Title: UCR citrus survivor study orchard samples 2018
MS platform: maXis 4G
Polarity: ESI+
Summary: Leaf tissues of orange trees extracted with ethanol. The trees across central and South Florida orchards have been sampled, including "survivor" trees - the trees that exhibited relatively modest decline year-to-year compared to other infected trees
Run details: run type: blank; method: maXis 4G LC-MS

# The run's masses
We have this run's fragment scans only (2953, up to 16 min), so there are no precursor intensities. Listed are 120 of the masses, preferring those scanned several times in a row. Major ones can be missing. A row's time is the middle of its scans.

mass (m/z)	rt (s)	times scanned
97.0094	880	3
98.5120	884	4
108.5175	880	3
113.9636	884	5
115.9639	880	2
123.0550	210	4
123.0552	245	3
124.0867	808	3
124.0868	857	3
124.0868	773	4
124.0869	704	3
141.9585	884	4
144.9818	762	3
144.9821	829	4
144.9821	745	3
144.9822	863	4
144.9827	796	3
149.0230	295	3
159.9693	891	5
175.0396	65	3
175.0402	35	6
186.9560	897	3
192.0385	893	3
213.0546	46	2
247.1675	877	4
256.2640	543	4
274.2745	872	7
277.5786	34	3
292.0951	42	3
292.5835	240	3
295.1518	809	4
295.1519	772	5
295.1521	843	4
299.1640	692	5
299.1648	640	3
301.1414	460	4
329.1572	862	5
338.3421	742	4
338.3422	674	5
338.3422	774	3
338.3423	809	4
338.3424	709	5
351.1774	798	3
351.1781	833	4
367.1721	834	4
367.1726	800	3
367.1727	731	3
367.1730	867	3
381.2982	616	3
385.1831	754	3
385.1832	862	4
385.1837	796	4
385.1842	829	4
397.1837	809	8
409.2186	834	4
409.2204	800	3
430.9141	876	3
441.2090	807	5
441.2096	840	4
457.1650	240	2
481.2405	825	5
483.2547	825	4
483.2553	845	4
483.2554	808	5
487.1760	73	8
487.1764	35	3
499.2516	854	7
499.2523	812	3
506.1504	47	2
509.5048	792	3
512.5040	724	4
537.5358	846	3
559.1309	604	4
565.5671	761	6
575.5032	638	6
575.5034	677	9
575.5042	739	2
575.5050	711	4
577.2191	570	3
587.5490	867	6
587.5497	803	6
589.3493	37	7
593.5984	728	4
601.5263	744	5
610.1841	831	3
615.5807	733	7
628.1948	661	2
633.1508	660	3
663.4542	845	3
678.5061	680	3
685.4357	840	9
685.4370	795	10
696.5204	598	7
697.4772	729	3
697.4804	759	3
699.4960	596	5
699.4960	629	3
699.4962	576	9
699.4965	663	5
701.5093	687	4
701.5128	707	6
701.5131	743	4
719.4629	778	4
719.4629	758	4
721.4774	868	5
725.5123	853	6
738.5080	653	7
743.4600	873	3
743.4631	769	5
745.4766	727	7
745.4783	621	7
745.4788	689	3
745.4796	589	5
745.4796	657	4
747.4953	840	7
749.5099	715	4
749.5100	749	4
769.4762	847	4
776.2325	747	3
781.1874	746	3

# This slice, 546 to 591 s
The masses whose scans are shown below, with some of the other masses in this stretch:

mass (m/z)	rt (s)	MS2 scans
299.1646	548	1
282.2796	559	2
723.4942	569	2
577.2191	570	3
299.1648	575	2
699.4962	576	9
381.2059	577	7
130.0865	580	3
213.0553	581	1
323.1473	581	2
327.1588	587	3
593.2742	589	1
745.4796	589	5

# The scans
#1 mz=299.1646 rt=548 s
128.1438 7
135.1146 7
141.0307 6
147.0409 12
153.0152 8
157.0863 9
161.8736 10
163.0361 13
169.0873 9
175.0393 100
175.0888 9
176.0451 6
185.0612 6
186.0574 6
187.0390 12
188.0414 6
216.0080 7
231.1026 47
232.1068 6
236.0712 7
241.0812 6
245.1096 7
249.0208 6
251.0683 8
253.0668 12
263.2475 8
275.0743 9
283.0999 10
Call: Ion C19H23O3+, likely [M+H]+ of C19H22O3; structure open. Confidence 0.78.
Peak assignments: m/z 157.0863 C8H13O3+ | m/z 175.0393 C10H7O3+ | m/z 187.0390 C11H7O3+ | m/z 231.1026 C14H15O3+

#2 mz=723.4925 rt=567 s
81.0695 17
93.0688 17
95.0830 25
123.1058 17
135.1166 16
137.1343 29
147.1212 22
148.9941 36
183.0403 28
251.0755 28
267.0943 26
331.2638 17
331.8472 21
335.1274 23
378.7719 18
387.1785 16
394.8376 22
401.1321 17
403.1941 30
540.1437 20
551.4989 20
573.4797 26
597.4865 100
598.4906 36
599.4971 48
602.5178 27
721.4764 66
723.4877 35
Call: Best ion formula, uncertain: C41H72O8P+. This scan alone may not settle the call.

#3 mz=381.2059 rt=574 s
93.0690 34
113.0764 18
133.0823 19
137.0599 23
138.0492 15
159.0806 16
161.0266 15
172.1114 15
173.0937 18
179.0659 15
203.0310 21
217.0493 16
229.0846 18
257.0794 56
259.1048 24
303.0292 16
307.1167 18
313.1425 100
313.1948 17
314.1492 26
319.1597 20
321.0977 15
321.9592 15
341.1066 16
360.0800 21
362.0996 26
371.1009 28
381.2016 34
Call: Best ion formula, uncertain: C24H29O4+. Some main peaks are unassigned, so the spectrum may be mixed.

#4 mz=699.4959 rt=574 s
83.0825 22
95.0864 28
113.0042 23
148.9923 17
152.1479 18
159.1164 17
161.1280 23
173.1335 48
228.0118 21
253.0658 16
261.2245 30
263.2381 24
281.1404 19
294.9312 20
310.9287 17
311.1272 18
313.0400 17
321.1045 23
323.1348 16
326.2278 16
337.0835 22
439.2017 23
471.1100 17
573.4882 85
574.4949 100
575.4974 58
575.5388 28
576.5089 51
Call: Likely CCCCCC=CCC=CCCCCCCCC(=O)OC(COC(=O)CCCCCCCC=CCCCCCC)COP(=O)(O)OCC or a close isomer (C39H71O8P, [M+H]+).

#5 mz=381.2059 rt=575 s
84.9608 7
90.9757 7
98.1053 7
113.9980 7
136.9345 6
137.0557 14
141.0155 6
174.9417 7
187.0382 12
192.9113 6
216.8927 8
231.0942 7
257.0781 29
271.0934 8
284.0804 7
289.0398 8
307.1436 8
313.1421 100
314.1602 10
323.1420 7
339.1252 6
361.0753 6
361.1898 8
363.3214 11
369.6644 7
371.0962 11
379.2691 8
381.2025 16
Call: Best ion formula, uncertain: C24H29O4+. Confidence 0.57.
Ranked candidates for C24H28O4 [M+H]+: Ponfolin, C=CC(C)(C)Oc1c2c(c(C(C)(C)C=C)c3oc(=O)ccc13)OC(C)(C)C=C2: 0.11 | CCC(C)=CCC=C(C)Cc1c(O)cc(C=Cc2ccc(O)cc2O)cc1O: 0.06 | something else: 0.83
Peak assignments: m/z 187.0382 C11H7O3+ | m/z 313.1421 C19H21O4+ | m/z 381.2025 precursor

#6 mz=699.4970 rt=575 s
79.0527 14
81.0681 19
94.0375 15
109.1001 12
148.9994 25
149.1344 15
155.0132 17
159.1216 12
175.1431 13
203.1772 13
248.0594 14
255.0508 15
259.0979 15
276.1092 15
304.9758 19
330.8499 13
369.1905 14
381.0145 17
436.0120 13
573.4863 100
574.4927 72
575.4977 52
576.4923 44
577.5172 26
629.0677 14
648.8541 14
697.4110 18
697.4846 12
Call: Best ion formula, uncertain: C39H72O8P+.

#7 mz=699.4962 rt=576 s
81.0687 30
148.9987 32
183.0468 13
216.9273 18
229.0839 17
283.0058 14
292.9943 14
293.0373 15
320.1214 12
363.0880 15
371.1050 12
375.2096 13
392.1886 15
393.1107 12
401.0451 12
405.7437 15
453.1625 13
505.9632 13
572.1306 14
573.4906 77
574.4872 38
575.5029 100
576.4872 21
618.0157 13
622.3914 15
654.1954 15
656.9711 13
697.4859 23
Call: Composition C39H72O8P+; not identified further.

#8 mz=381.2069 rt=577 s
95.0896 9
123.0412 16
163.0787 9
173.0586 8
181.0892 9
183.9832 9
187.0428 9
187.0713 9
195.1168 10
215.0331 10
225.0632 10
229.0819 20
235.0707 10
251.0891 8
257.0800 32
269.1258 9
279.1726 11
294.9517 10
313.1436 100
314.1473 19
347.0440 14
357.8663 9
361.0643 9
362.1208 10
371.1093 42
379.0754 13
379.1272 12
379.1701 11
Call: Best ion formula, uncertain: C24H29O4+. This scan alone may not settle the call.

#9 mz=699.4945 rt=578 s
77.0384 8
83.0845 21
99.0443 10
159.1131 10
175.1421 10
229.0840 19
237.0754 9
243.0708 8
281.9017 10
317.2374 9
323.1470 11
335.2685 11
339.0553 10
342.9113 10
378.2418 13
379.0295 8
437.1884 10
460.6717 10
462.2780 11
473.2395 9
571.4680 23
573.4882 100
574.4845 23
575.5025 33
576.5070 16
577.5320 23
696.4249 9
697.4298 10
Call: Best ion formula, uncertain: C39H72O8P+. Confidence 0.74. Likely class: Glycerophospholipids.
Ranked candidates for C39H71O8P [M+H]+: CCCCC=CCC=CCCCCCCCC(=O)OC(COC(=O)CCCCCCCC=CCCCCCCC)COP(=O)(O)OCC: 0.12 | CCC=CCC=CCC=CCCCCCCCC(=O)OC(COC(=O)CCCCCCCCCCCCCCC)COP(=O)(O)OCC: 0.09 | CCCCCC=CCC=CCCCCCCCC(=O)OC(COC(=O)CCCCCCCC=CCCCCCC)COP(=O)(O)OCC: 0.06 | CCCC=CCCCCCCCC(=O)OCC(COP(=O)(O)OCC)OC(=O)CCCCCCCCCC=CCC=CCCCCCC: 0.06 | CCCC=CCC=CCCCCCCCC(=O)OC(COC(=O)CCCCCCCC=CCCCCCCCC)COP(=O)(O)OCC: 0.04 | something else: 0.63
Peak assignments: m/z 77.0384 C6H5+ | m/z 83.0845 C6H11+ | m/z 99.0443 C5H7O2+ | m/z 229.0840 C7H18O6P+ | m/z 237.0754 C12H13O5+ | m/z 378.2418 C22H34O5+• | m/z 573.4882 C37H65O4+ | m/z 575.5025 C37H67O4+

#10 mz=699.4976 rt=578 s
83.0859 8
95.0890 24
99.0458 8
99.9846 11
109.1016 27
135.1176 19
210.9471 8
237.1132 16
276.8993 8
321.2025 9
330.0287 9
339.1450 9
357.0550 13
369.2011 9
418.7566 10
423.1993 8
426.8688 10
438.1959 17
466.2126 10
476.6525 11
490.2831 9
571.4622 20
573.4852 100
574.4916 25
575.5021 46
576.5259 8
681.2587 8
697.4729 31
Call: Best ion formula, uncertain: C39H72O8P+. Confidence 0.81. Likely class: Glycerophospholipids.
Ranked candidates for C39H71O8P [M+H]+: CCC=CCC=CCC=CCCCCCCCC(=O)OC(COC(=O)CCCCCCCCCCCCCCC)COP(=O)(O)OCC: 0.10 | CCCC=CCCCCCCCC(=O)OCC(COP(=O)(O)OCC)OC(=O)CCCCCCCCCC=CCC=CCCCCCC: 0.09 | CCCCC=CCC=CCCCCCCCC(=O)OC(COC(=O)CCCCCCCC=CCCCCCCC)COP(=O)(O)OCC: 0.07 | CCCCC=CCCCCCCCC(=O)OCC(COP(=O)(O)OCC)OC(=O)CCCCCCCCCC=CCC=CCCCCC: 0.06 | CCCCCC=CCCCCCCCC(=O)OCC(COP(=O)(O)OCC)OC(=O)CCCCCCCC=CCC=CCCCCCC: 0.05 | something else: 0.63
Peak assignments: m/z 83.0859 C6H11+ | m/z 109.1016 C8H13+ | m/z 135.1176 C10H15+ | m/z 237.1132 C13H17O4+ | m/z 573.4852 C37H65O4+ | m/z 575.5021 C37H67O4+

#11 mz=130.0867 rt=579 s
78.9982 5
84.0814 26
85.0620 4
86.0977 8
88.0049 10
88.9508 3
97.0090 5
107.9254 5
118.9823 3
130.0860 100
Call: Ion C6H12NO2+, likely [M+H]+ of C6H11NO2; structure open.

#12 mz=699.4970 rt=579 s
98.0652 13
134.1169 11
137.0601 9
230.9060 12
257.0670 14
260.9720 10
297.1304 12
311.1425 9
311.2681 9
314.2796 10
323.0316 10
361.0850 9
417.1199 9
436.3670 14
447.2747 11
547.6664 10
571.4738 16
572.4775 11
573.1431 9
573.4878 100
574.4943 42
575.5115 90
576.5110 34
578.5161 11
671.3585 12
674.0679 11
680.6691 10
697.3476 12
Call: Likely CCC=CCC=CCC=CCCCCCCCC(=O)OC(COC(=O)CCCCCCCCCCCCCCC)COP(=O)(O)OCC or a close isomer (C39H71O8P, [M+H]+). Confidence 0.74. Likely class: Glycerophospholipids.
Ranked candidates for C39H71O8P [M+H]+: CCC=CCC=CCC=CCCCCCCCC(=O)OC(COC(=O)CCCCCCCCCCCCCCC)COP(=O)(O)OCC: 0.10 | CCC=CCC=CCC=CCCCCCCCCCC(=O)OC(COC(=O)CCCCCCCCCCCCC)COP(=O)(O)OCC: 0.09 | CCCCC=CCC=CCCCCCCCC(=O)OC(COC(=O)CCCCCCCC=CCCCCCCC)COP(=O)(O)OCC: 0.07 | CCCC=CCCCCCCCC(=O)OCC(COP(=O)(O)OCC)OC(=O)CCCCCCCCCC=CCC=CCCCCCC: 0.07 | CCCCC=CCCCCCCCC(=O)OCC(COP(=O)(O)OCC)OC(=O)CCCCCCCCCC=CCC=CCCCCC: 0.05 | something else: 0.62
Peak assignments: m/z 137.0601 C8H9O2+ | m/z 571.4738 C37H63O4+ | m/z 572.4775 C37H64O4+• | m/z 573.4878 C37H65O4+ | m/z 574.4943 C37H66O4+• | m/z 576.5110 C37H68O4+•

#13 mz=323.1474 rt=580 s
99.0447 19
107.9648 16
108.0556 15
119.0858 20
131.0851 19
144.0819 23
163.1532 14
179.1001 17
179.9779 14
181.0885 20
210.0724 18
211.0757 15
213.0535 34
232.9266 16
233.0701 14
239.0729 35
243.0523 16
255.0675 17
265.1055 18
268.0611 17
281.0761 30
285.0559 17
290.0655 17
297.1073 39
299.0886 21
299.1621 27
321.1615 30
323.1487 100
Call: By mass alone: 131.0851 C10H11+, 119.0858 C9H11+, 99.0447 C5H7O2+. No formula scored well. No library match.

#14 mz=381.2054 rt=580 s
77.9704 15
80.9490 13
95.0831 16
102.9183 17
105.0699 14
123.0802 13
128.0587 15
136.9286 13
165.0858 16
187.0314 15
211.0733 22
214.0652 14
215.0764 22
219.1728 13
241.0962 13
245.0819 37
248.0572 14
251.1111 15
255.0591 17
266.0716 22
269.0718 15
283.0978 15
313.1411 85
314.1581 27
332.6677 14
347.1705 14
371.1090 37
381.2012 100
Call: Neutral losses: C5H8 to 313.1411. By mass alone: 105.0699 C8H9+. No formula scored well. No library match.

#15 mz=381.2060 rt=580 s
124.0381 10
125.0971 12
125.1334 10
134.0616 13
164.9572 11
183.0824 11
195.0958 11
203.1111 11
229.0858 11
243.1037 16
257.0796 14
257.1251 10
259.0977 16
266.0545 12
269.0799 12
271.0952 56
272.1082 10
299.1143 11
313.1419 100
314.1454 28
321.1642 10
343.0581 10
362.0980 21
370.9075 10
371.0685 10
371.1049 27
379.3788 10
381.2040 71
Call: Best ion formula, uncertain: C24H29O4+. Confidence 0.59.
Peak assignments: m/z 125.1334 C9H17+ | m/z 229.0858 C14H13O3+ | m/z 257.0796 C15H13O4+ | m/z 259.0977 C15H15O4+ | m/z 269.0799 C16H13O4+ | m/z 271.0952 C16H15O4+ | m/z 313.1419 C19H21O4+ | m/z 381.2040 precursor

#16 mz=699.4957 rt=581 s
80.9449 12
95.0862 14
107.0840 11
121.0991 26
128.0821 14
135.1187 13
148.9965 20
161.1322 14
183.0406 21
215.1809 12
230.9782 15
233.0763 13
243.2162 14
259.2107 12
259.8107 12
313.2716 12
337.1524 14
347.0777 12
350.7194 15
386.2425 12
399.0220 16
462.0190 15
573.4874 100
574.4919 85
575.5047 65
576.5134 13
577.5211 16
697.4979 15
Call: Ion C39H72O8P+, likely [M+H]+ of C39H71O8P; structure open.

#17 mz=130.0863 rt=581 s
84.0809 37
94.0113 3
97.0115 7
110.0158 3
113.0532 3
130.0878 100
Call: Neutral losses: CH2O2 to 84.0809. By mass alone: 84.0809 C5H10N+. Possible markers: 84.0809 (lysine or pipecolate immonium). Ranked ion formulas (unconfirmed): C6H12NO2+ 0.20. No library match.

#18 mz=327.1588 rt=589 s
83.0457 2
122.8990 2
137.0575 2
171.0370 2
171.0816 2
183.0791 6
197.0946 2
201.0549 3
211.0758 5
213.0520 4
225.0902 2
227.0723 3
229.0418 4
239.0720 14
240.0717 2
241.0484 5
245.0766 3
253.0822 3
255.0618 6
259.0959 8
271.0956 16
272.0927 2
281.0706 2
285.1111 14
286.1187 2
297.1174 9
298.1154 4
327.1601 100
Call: Composition C20H23O4+; not identified further. This scan alone may not settle the call.

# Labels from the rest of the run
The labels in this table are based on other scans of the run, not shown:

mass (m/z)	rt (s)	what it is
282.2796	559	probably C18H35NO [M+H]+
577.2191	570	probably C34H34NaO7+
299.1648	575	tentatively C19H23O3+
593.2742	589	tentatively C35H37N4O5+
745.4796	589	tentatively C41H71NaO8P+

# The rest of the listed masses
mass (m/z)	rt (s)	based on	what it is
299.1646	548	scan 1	probably C19H22O3 [M+H]+
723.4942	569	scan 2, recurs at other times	tentatively C41H72O8P+ (perhaps background, or a peak's tail)
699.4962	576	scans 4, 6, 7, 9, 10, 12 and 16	likely CCCCCC=CCC=CCCCCCCCC(=O)OC(COC(=O)CCCCCCCC=CCCCCCC)COP(=O)(O)OCC or an isomer, C39H71O8P [M+H]+
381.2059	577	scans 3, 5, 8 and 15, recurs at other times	tentatively C24H29O4+ (the spectrum may be mixed) (perhaps background, or a peak's tail)
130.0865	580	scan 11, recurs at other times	probably C6H11NO2 [M+H]+ (perhaps background, or a peak's tail)
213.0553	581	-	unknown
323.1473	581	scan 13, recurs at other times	unknown (perhaps background, or a peak's tail)
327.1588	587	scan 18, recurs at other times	probably C20H23O4+ (perhaps background, or a peak's tail)